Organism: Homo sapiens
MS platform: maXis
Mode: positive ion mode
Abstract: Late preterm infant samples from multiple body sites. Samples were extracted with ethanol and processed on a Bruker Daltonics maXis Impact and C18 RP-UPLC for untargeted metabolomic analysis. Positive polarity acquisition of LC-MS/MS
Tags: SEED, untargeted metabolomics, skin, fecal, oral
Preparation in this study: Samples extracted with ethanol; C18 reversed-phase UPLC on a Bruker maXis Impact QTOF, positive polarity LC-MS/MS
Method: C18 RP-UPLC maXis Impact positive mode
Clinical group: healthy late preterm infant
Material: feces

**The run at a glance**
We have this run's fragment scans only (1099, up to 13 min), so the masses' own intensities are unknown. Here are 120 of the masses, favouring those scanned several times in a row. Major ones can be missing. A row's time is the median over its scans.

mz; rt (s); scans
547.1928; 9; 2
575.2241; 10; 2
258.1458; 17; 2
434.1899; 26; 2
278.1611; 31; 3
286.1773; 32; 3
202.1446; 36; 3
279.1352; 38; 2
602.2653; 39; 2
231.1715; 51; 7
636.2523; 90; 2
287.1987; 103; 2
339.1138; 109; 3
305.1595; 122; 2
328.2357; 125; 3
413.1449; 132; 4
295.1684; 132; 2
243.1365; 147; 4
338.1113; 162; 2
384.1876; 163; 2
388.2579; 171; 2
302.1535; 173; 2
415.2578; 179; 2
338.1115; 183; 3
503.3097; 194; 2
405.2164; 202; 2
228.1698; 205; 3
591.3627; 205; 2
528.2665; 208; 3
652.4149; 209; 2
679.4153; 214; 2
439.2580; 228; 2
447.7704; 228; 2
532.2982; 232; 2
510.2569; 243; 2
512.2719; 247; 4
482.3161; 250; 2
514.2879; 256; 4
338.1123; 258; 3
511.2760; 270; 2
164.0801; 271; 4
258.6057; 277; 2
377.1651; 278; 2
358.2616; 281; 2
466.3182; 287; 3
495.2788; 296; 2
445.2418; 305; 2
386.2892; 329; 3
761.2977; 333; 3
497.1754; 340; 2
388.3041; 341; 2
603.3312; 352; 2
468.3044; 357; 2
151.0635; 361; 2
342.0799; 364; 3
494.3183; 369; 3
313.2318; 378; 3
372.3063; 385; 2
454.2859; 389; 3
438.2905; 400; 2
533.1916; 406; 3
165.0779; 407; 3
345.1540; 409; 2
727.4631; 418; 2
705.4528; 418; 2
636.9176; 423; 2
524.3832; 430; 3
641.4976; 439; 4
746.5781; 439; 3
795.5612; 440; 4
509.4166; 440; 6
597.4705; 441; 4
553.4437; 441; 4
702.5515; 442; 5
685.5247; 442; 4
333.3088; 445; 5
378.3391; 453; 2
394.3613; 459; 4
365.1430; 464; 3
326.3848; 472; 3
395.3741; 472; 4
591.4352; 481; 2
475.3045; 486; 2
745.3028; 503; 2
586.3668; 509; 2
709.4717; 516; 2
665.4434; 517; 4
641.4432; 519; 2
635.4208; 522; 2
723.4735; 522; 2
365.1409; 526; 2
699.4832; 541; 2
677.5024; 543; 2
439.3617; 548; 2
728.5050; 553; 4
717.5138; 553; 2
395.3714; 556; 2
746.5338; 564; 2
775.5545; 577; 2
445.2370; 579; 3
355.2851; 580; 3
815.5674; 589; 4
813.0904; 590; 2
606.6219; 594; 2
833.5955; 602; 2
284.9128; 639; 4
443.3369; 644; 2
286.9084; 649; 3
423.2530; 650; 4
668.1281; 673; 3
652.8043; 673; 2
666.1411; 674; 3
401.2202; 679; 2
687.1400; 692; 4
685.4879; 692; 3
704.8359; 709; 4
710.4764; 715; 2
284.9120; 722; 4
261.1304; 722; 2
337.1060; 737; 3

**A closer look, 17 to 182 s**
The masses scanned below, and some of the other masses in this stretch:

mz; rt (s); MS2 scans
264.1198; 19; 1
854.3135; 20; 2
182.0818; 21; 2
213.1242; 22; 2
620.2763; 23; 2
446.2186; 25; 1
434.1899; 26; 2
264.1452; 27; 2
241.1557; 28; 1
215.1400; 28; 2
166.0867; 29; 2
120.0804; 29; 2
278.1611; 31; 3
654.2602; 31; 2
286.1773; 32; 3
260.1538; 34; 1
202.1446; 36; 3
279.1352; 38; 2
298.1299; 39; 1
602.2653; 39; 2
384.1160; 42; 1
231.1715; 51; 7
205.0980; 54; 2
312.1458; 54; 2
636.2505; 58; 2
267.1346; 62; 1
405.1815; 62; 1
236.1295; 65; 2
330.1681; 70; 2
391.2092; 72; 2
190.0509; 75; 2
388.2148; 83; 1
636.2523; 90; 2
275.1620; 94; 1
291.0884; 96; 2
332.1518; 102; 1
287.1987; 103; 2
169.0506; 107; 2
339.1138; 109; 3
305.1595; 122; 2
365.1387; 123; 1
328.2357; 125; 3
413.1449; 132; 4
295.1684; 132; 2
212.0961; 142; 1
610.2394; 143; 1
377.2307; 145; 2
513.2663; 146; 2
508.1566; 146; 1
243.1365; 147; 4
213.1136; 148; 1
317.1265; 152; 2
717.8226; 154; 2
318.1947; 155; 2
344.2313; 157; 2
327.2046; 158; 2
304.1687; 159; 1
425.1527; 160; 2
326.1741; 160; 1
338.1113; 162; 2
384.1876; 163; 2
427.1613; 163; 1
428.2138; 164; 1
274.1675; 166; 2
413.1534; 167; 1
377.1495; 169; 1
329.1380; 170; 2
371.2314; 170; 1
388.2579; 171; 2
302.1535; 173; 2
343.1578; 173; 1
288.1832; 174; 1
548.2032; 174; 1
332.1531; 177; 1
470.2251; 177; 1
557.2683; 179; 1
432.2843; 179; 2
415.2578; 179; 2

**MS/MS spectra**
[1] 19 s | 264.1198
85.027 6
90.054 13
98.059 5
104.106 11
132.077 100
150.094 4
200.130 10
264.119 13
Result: Mass differences fit C5H8O4 to 132.077. Fragments: 132.077 C4H10N3O2+, 104.106 C5H14NO+, 90.054 C3H8NO2+. Tentative composition C9H18N3O6+.

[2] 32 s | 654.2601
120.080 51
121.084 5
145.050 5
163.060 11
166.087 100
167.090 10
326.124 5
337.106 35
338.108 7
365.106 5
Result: Ranked ion formulas (unconfirmed): C27H44NO17+, score 0.29; C34H40NO12+, score 0.10. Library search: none.

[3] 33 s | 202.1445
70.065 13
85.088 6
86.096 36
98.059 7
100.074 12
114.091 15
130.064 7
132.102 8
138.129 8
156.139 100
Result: Assigned product ions: 156.139 C9H18NO+, 138.129 C9H16N+, 114.091 C6H12NO+, 100.074 C5H10NO+, 86.096 C5H12N+, 70.065 C4H8N+. Likely formula C10H19NO3 ([M+H]+, ion C10H20NO3+). Likely class: Carboxylic acids and derivatives.
Ranked candidates for C10H19NO3 [M+H]+: CC(=O)C(C)NC(CC(C)C)C(=O)O (in silico), p=8%; CCC(C)C(NC(C)C(C)=O)C(=O)O (in silico), p=7%; none of these, p=85%

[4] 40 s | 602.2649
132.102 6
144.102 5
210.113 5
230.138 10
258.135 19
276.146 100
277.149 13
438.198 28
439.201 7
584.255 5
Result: Fragments: 438.198 C18H32NO11+, 276.146 C12H22NO6+. Likely formula C24H43NO16 ([M+H]+, ion C24H44NO16+).

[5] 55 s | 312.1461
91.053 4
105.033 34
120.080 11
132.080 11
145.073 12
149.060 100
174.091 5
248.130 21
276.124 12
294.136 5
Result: Fragments: 149.060 C9H9O2+, 105.033 C7H5O+. Likely formula C15H21NO6 ([M+H]+, ion C15H22NO6+).

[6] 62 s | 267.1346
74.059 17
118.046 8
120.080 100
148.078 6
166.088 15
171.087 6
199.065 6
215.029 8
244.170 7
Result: Fragments: 166.088 C9H12NO2+, 120.080 C8H10N+, 74.059 C3H8NO+. [M+H]+ of C13H18N2O4; a weak lead is H-Thr-Phe-OH, CC(O)C(N)C(=O)NC(Cc1ccccc1)C(=O)O or something close to it. Likely class: Carboxylic acids and derivatives.
Ranked candidates for C13H18N2O4 [M+H]+: H-Thr-Phe-OH, CC(O)C(N)C(=O)NC(Cc1ccccc1)C(=O)O, p=12%; none of these, p=88%

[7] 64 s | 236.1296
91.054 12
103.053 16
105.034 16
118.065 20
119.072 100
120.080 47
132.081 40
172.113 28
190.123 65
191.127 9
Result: Peaks explained: 190.123 C12H16NO+, 132.081 C9H10N+, 120.080 C8H10N+. Likely formula C13H17NO3 ([M+H]+, ion C13H18NO3+). Likely class: Carboxylic acids and derivatives.
Ranked candidates for C13H17NO3 [M+H]+: CC(=O)C(C)NC(Cc1ccccc1)C(=O)O (in silico), p=19%; none of these, p=81%

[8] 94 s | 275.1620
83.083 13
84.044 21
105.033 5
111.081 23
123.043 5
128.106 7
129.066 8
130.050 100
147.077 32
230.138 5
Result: Fragments: 147.077 C5H11N2O3+, 130.050 C5H8NO3+. Likely formula C12H22N2O5 ([M+H]+, ion C12H23N2O5+). Likely class: Carboxylic acids and derivatives.

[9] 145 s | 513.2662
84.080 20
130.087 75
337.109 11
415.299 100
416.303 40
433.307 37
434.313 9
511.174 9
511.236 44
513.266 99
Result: Mass differences fit SO3 to 433.307. Low-mass fragments fit 84.080 C5H10N+. Often a marker: 84.080 (lysine or pipecolate immonium); isomers are possible. No formula scored well. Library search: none.

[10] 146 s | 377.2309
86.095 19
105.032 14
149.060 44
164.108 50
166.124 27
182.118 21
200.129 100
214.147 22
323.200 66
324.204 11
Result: Mass differences fit 3 H2O to 323.200. Fragments: 323.200 C17H27N2O4+, 200.129 C10H18NO3+, 182.118 C10H16NO2+, 166.124 C10H16NO+, 164.108 C10H14NO+, 149.060 C9H9O2+. Likely formula C17H32N2O7 ([M+H]+, ion C17H33N2O7+).

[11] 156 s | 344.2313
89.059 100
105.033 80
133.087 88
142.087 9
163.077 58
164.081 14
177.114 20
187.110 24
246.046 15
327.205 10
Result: Mass differences fit NH3 to 327.205. Assigned ions: 133.087 C6H13O3+, 89.059 C4H9O2+. [M+NH4]+ of C14H30O8, probably heptaethylene glycol, OCCOCCOCCOCCOCCOCCOCCO. Likely class: Organooxygen compounds.
Ranked candidates for C14H30O8 [M+NH4]+: heptaethylene glycol, OCCOCCOCCOCCOCCOCCOCCO, p=84%; none of these, p=16%

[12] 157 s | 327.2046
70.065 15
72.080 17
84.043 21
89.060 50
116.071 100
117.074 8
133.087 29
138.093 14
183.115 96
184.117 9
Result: Elutes with scan 11, and the two masses fit one molecule, C14H30O8, as [M+NH4]+ there and [M+H]+ here. Without that clue: Likely formula C15H26N4O4 ([M+H]+, ion C15H27N4O4+). This scan alone may not settle the call.
Ranked candidates for C15H26N4O4 [M+H]+: CC=C(N)C(=O)N1CCCC1C(=O)NC(CCCCN)C(=O)O (in silico), p=11%; none of these, p=89%

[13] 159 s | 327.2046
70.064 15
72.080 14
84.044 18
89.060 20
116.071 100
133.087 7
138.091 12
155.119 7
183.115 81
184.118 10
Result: Comes out with scan 11, and the two masses fit one molecule, C14H30O8, as [M+NH4]+ there and [M+H]+ here. From this scan alone: Likely formula C15H26N4O4 ([M+H]+, ion C15H27N4O4+). This scan alone may not settle the call.
Ranked candidates for C15H26N4O4 [M+H]+: CC=C(N)C(=O)N1CCCC1C(=O)NC(CCCCN)C(=O)O (in silico), p=11%; none of these, p=89%

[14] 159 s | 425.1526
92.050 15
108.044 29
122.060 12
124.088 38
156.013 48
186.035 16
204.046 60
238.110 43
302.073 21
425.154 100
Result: Assigned ions: 238.110 C9H20NO4S+, 156.013 C6H6NO2S+, 124.088 C6H10N3+, 122.060 C7H8NO+, 108.044 C6H6NO+, 92.050 C6H6N+. Tentative composition C18H25N4O6S+.

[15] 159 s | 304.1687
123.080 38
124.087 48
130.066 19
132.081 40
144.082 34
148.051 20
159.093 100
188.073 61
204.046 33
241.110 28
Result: Fragment formulas: 159.093 C10H11N2+, 132.081 C9H10N+, 124.087 C6H10N3+, 123.080 C8H11O+. [M+H]+ of C16H21N3O3; a weak lead is Val-trp, CC(C)C(N)C(=O)NC(Cc1c[nH]c2ccccc12)C(=O)O or something close to it.
Ranked candidates for C16H21N3O3 [M+H]+: Val-trp, CC(C)C(N)C(=O)NC(Cc1c[nH]c2ccccc12)C(=O)O, p=16%; tryptophylvaline, CC(C)C(NC(=O)C(N)Cc1c[nH]c2ccccc12)C(=O)O, p=6%; 2-(2-aminopentanoylamino)-3-(1H-indol-3-yl)propanoic acid, CCCC(N)C(=O)NC(Cc1c[nH]c2ccccc12)C(=O)O, p=4%; none of these, p=74%

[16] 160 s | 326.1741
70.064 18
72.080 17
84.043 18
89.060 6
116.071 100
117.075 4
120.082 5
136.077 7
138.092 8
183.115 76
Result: Assigned ions: 116.071 C5H10NO2+, 84.043 C4H6NO+, 72.080 C4H10N+, 70.064 C4H8N+. Tentative composition C15H24N3O5+.

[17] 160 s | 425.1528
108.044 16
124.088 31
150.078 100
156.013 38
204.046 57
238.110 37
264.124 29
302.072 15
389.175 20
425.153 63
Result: Tentative composition C18H25N4O6S+. This scan alone may not settle the call.

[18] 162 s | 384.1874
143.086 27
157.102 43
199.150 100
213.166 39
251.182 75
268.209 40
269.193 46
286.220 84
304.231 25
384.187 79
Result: Mass differences fit SO3 to 304.231. Likely formula C19H29NO5S ([M+H]+, ion C19H30NO5S+). Likely class: Steroids and steroid derivatives.

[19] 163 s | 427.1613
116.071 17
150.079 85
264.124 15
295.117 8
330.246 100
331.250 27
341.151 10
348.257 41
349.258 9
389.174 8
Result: Tentative composition C16H23N6O8+. This scan alone may not settle the call. Some main peaks are unassigned, so the spectrum may be mixed.

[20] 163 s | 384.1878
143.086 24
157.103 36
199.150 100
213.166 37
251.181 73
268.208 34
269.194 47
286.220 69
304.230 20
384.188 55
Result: Mass differences fit SO3 to 304.230. Fragments: 304.230 C19H30NO2+, 269.194 C16H29OS+, 268.208 C16H30NS+, 251.181 C16H27S+, 143.086 C11H11+. Likely formula C19H29NO5S ([M+H]+, ion C19H30NO5S+). Likely class: Steroids and steroid derivatives.

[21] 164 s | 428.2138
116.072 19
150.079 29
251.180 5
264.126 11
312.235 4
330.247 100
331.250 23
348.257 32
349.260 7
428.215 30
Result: Mass differences fit SO3 to 348.257. Low-mass fragments fit 116.072 C5H10NO2+. No formula scored well. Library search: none.

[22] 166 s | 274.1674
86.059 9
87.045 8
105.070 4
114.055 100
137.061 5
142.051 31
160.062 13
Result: Likely formula C13H23NO5 ([M+H]+, ion C13H24NO5+). Likely class: Carboxylic acids and derivatives.
Ranked candidates for C13H23NO5 [M+H]+: CCCCCC(=O)CC(NCCCC(=O)O)C(=O)O (in silico), p=21%; none of these, p=79%

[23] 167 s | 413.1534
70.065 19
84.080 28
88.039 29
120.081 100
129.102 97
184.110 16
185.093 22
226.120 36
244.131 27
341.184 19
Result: Low-mass fragments fit 88.039 C3H6NO2+, 84.080 C5H10N+, 70.065 C4H8N+. Often a marker: 84.080 (lysine or pipecolate immonium), 70.065 (proline immonium); isomers are possible. Ranked ion formulas (unconfirmed): C22H25N2O4S+, score 0.08. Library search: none.

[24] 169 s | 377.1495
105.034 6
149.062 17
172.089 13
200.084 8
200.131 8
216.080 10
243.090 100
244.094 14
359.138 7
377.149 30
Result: Fragment formulas: 359.138 C17H19N4O5+, 243.090 C12H11N4O2+, 216.080 C16H10N+, 105.034 C7H5O+. [M+H]+ of C17H20N4O6, probably Riboflavin, Cc1cc2nc3c(=O)[nH]c(=O)nc-3n(CC(O)C(O)C(O)CO)c2cc1C. Likely class: Pteridines and derivatives.
Ranked candidates for C17H20N4O6 [M+H]+: Riboflavin, Cc1cc2nc3c(=O)[nH]c(=O)nc-3n(CC(O)C(O)C(O)CO)c2cc1C, p=71%; Cc1cc2nc(-c3nnco3)c(=O)n(CC(O)C(O)C(O)CO)c2cc1C, p=6%; Cc1cc2nc3[nH]c(=O)n(CC(O)C(O)C(O)CO)c(=O)c3nc2cc1C, p=5%; none of these, p=18%

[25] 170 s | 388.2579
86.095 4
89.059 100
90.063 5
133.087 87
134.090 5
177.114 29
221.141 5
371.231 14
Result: Mass differences fit NH3 to 371.231. Peaks explained: 371.231 C16H35O9+, 177.114 C8H17O4+, 133.087 C6H13O3+, 89.059 C4H9O2+. [M+NH4]+ of C16H34O9, probably Octaethylene glycol, OCCOCCOCCOCCOCCOCCOCCOCCO. Likely class: Organooxygen compounds.
Ranked candidates for C16H34O9 [M+NH4]+: Octaethylene glycol, OCCOCCOCCOCCOCCOCCOCCOCCO, p=89%; none of these, p=11%

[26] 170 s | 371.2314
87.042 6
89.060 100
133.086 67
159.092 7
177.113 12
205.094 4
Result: Elutes with scan 25, and the two masses fit one molecule, C16H34O9, as [M+NH4]+ there and [M+H]+ here. [M+H]+ of C16H34O9; a weak lead is Octaethylene glycol, OCCOCCOCCOCCOCCOCCOCCOCCO or something close to it. This ion alone may not settle the call.

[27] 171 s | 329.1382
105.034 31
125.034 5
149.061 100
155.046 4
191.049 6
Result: Tentative composition C19H21O5+. This ion alone may not settle the call.

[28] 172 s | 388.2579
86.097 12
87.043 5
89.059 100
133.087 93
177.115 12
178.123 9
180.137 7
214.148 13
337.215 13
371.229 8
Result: [M+NH4]+ of C16H34O9, probably Octaethylene glycol, OCCOCCOCCOCCOCCOCCOCCOCCO. Likely class: Organooxygen compounds. This scan alone may not settle the call.
Ranked candidates for C16H34O9 [M+NH4]+: Octaethylene glycol, OCCOCCOCCOCCOCCOCCOCCOCCO, p=82%; none of these, p=18%

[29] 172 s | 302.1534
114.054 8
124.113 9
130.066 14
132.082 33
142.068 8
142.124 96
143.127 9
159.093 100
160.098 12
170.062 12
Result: Fragments: 159.093 C10H11N2+, 142.124 C8H16NO+, 132.082 C9H10N+, 130.066 C9H8N+, 124.113 C8H14N+, 114.054 C5H8NO2+. Likely trp-pro, NC(Cc1c[nH]c2ccccc12)C(=O)N1CCCC1C(=O)O or a close isomer (C16H19N3O3, [M+H]+). Likely class: Carboxylic acids and derivatives.

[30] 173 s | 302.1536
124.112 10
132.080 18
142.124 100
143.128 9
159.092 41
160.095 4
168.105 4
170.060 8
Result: [M+H]+ of C16H19N3O3; a weak lead is trp-pro, NC(Cc1c[nH]c2ccccc12)C(=O)N1CCCC1C(=O)O or something close to it. This scan alone may not settle the call.

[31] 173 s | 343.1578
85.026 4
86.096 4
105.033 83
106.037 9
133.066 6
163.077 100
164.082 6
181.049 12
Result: Fragments: 163.077 C10H11O2+, 105.033 C7H5O+. Tentatively Di(propylene glycol) dibenzoate, CC(COCC(C)OC(=O)c1ccccc1)OC(=O)c1ccccc1 (C20H22O5, [M+H]+). Likely class: Benzene and substituted derivatives.
Ranked candidates for C20H22O5 [M+H]+: Di(propylene glycol) dibenzoate, CC(COCC(C)OC(=O)c1ccccc1)OC(=O)c1ccccc1, p=58%; 2-(2-benzoyloxypropoxy)propyl benzoate, CC(COC(=O)c1ccccc1)OCC(C)OC(=O)c1ccccc1, p=11%; 3-(3-benzoyloxypropoxy)propyl benzoate, O=C(OCCCOCCCOC(=O)c1ccccc1)c1ccccc1, p=10%; 2-(1-benzoyloxypropan-2-yloxy)propyl benzoate, CC(COC(=O)c1ccccc1)OC(C)COC(=O)c1ccccc1, p=9%; none of these, p=12%

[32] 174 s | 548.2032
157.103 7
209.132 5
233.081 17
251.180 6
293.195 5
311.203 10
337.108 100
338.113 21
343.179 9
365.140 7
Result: Ranked ion formulas (unconfirmed): C26H34N3O8S+, score 0.17. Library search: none.

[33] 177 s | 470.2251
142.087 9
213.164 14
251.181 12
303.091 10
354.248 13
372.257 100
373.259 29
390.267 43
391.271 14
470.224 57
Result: Mass differences fit SO3 to 390.267. Tentative composition C23H36NO7S+.

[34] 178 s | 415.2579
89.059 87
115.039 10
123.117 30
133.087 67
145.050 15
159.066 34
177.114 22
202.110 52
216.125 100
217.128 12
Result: Peaks explained: 159.066 C7H11O4+, 133.087 C6H13O3+, 123.117 C9H15+, 89.059 C4H9O2+. Ion formula C18H39O10+; adduct and structure open. Likely class: Organooxygen compounds.

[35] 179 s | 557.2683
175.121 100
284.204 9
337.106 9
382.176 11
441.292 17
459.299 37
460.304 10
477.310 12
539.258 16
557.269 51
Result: Mass differences fit H2O to 539.258, SO3 to 477.310. Ranked ion formulas (unconfirmed): C30H41N2O6S+, score 0.14. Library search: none.

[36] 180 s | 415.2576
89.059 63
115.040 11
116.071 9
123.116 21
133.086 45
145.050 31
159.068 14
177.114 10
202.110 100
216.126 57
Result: Fragment formulas: 145.050 C6H9O4+, 133.086 C6H13O3+, 123.116 C9H15+, 89.059 C4H9O2+. Ion formula C18H39O10+; adduct and structure open. Likely class: Organooxygen compounds.

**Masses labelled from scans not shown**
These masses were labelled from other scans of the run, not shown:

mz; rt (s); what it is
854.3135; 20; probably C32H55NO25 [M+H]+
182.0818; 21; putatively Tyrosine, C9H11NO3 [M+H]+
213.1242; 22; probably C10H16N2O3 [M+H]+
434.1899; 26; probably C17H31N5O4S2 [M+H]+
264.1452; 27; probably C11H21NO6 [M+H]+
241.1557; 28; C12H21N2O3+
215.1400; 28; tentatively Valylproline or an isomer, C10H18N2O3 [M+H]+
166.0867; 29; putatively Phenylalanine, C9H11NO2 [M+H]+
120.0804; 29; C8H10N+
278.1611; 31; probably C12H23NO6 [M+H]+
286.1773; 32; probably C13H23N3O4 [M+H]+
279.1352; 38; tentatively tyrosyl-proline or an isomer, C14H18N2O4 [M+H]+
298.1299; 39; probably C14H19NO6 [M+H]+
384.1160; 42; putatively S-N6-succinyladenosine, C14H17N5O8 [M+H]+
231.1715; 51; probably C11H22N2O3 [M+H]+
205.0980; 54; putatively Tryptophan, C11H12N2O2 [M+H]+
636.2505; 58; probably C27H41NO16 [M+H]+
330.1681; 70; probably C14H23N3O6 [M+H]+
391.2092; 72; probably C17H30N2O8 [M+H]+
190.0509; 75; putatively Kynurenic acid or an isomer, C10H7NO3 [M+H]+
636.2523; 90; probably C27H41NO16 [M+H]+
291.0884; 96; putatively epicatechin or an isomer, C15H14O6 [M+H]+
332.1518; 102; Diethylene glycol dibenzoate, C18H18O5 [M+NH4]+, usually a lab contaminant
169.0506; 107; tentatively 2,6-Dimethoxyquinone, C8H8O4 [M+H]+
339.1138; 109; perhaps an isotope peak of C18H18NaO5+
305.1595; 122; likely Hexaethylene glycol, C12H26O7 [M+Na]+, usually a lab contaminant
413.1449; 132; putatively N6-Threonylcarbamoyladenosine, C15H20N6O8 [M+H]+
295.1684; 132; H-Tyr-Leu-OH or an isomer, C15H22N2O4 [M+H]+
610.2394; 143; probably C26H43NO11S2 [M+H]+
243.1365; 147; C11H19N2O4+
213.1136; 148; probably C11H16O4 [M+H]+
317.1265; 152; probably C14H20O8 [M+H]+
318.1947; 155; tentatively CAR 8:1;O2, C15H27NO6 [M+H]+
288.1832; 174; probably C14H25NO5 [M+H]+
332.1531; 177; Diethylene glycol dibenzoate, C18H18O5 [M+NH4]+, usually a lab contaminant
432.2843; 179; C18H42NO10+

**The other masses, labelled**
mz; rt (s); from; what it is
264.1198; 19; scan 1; tentatively C9H18N3O6+
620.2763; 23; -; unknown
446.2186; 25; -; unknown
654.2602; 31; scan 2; unknown
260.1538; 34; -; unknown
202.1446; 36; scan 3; probably C10H19NO3 [M+H]+
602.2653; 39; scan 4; probably C24H43NO16 [M+H]+
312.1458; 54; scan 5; probably C15H21NO6 [M+H]+
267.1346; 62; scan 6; tentatively H-Thr-Phe-OH or an isomer, C13H18N2O4 [M+H]+
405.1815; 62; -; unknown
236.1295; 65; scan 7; probably C13H17NO3 [M+H]+
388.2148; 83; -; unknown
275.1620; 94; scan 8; probably C12H22N2O5 [M+H]+
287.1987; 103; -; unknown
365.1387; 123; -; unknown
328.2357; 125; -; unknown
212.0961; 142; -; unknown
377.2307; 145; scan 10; probably C17H32N2O7 [M+H]+
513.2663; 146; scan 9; unknown
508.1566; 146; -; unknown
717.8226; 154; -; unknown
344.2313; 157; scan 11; likely heptaethylene glycol, C14H30O8 [M+NH4]+, usually a lab contaminant
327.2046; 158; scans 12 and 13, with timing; probably C15H26N4O4 [M+H]+, though it may just be [M+H]+ of the molecule that gives 344.2313 (likely heptaethylene glycol), usually a lab contaminant
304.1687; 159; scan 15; tentatively Val-trp or an isomer, C16H21N3O3 [M+H]+
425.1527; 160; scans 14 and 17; tentatively C18H25N4O6S+
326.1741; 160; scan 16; tentatively C15H24N3O5+
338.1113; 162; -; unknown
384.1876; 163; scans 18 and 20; probably C19H29NO5S [M+H]+
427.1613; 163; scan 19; tentatively C16H23N6O8+ (the spectrum may be mixed)
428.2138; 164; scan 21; unknown
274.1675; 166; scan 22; probably C13H23NO5 [M+H]+
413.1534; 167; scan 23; unknown
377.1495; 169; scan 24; likely Riboflavin, C17H20N4O6 [M+H]+
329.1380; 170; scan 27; tentatively C19H21O5+
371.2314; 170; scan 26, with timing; probably [M+H]+ of the molecule that gives 388.2579 (likely Octaethylene glycol), usually a lab contaminant
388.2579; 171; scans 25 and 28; likely Octaethylene glycol, C16H34O9 [M+NH4]+, usually a lab contaminant
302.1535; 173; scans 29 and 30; likely trp-pro or an isomer, C16H19N3O3 [M+H]+
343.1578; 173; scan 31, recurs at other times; tentatively Di(propylene glycol) dibenzoate, C20H22O5 [M+H]+, usually a lab contaminant (perhaps background, or a peak's tail)
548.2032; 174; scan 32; unknown
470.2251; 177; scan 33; tentatively C23H36NO7S+
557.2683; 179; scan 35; unknown
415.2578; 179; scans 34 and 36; C18H39O10+, in a PEG-type series, so probably a contaminant

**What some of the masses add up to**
- At 171 s, 2 masses probably come from one molecule, likely Octaethylene glycol (C16H34O9), usually a lab contaminant: 388.2579 [M+NH4]+ and 371.2314 [M+H]+.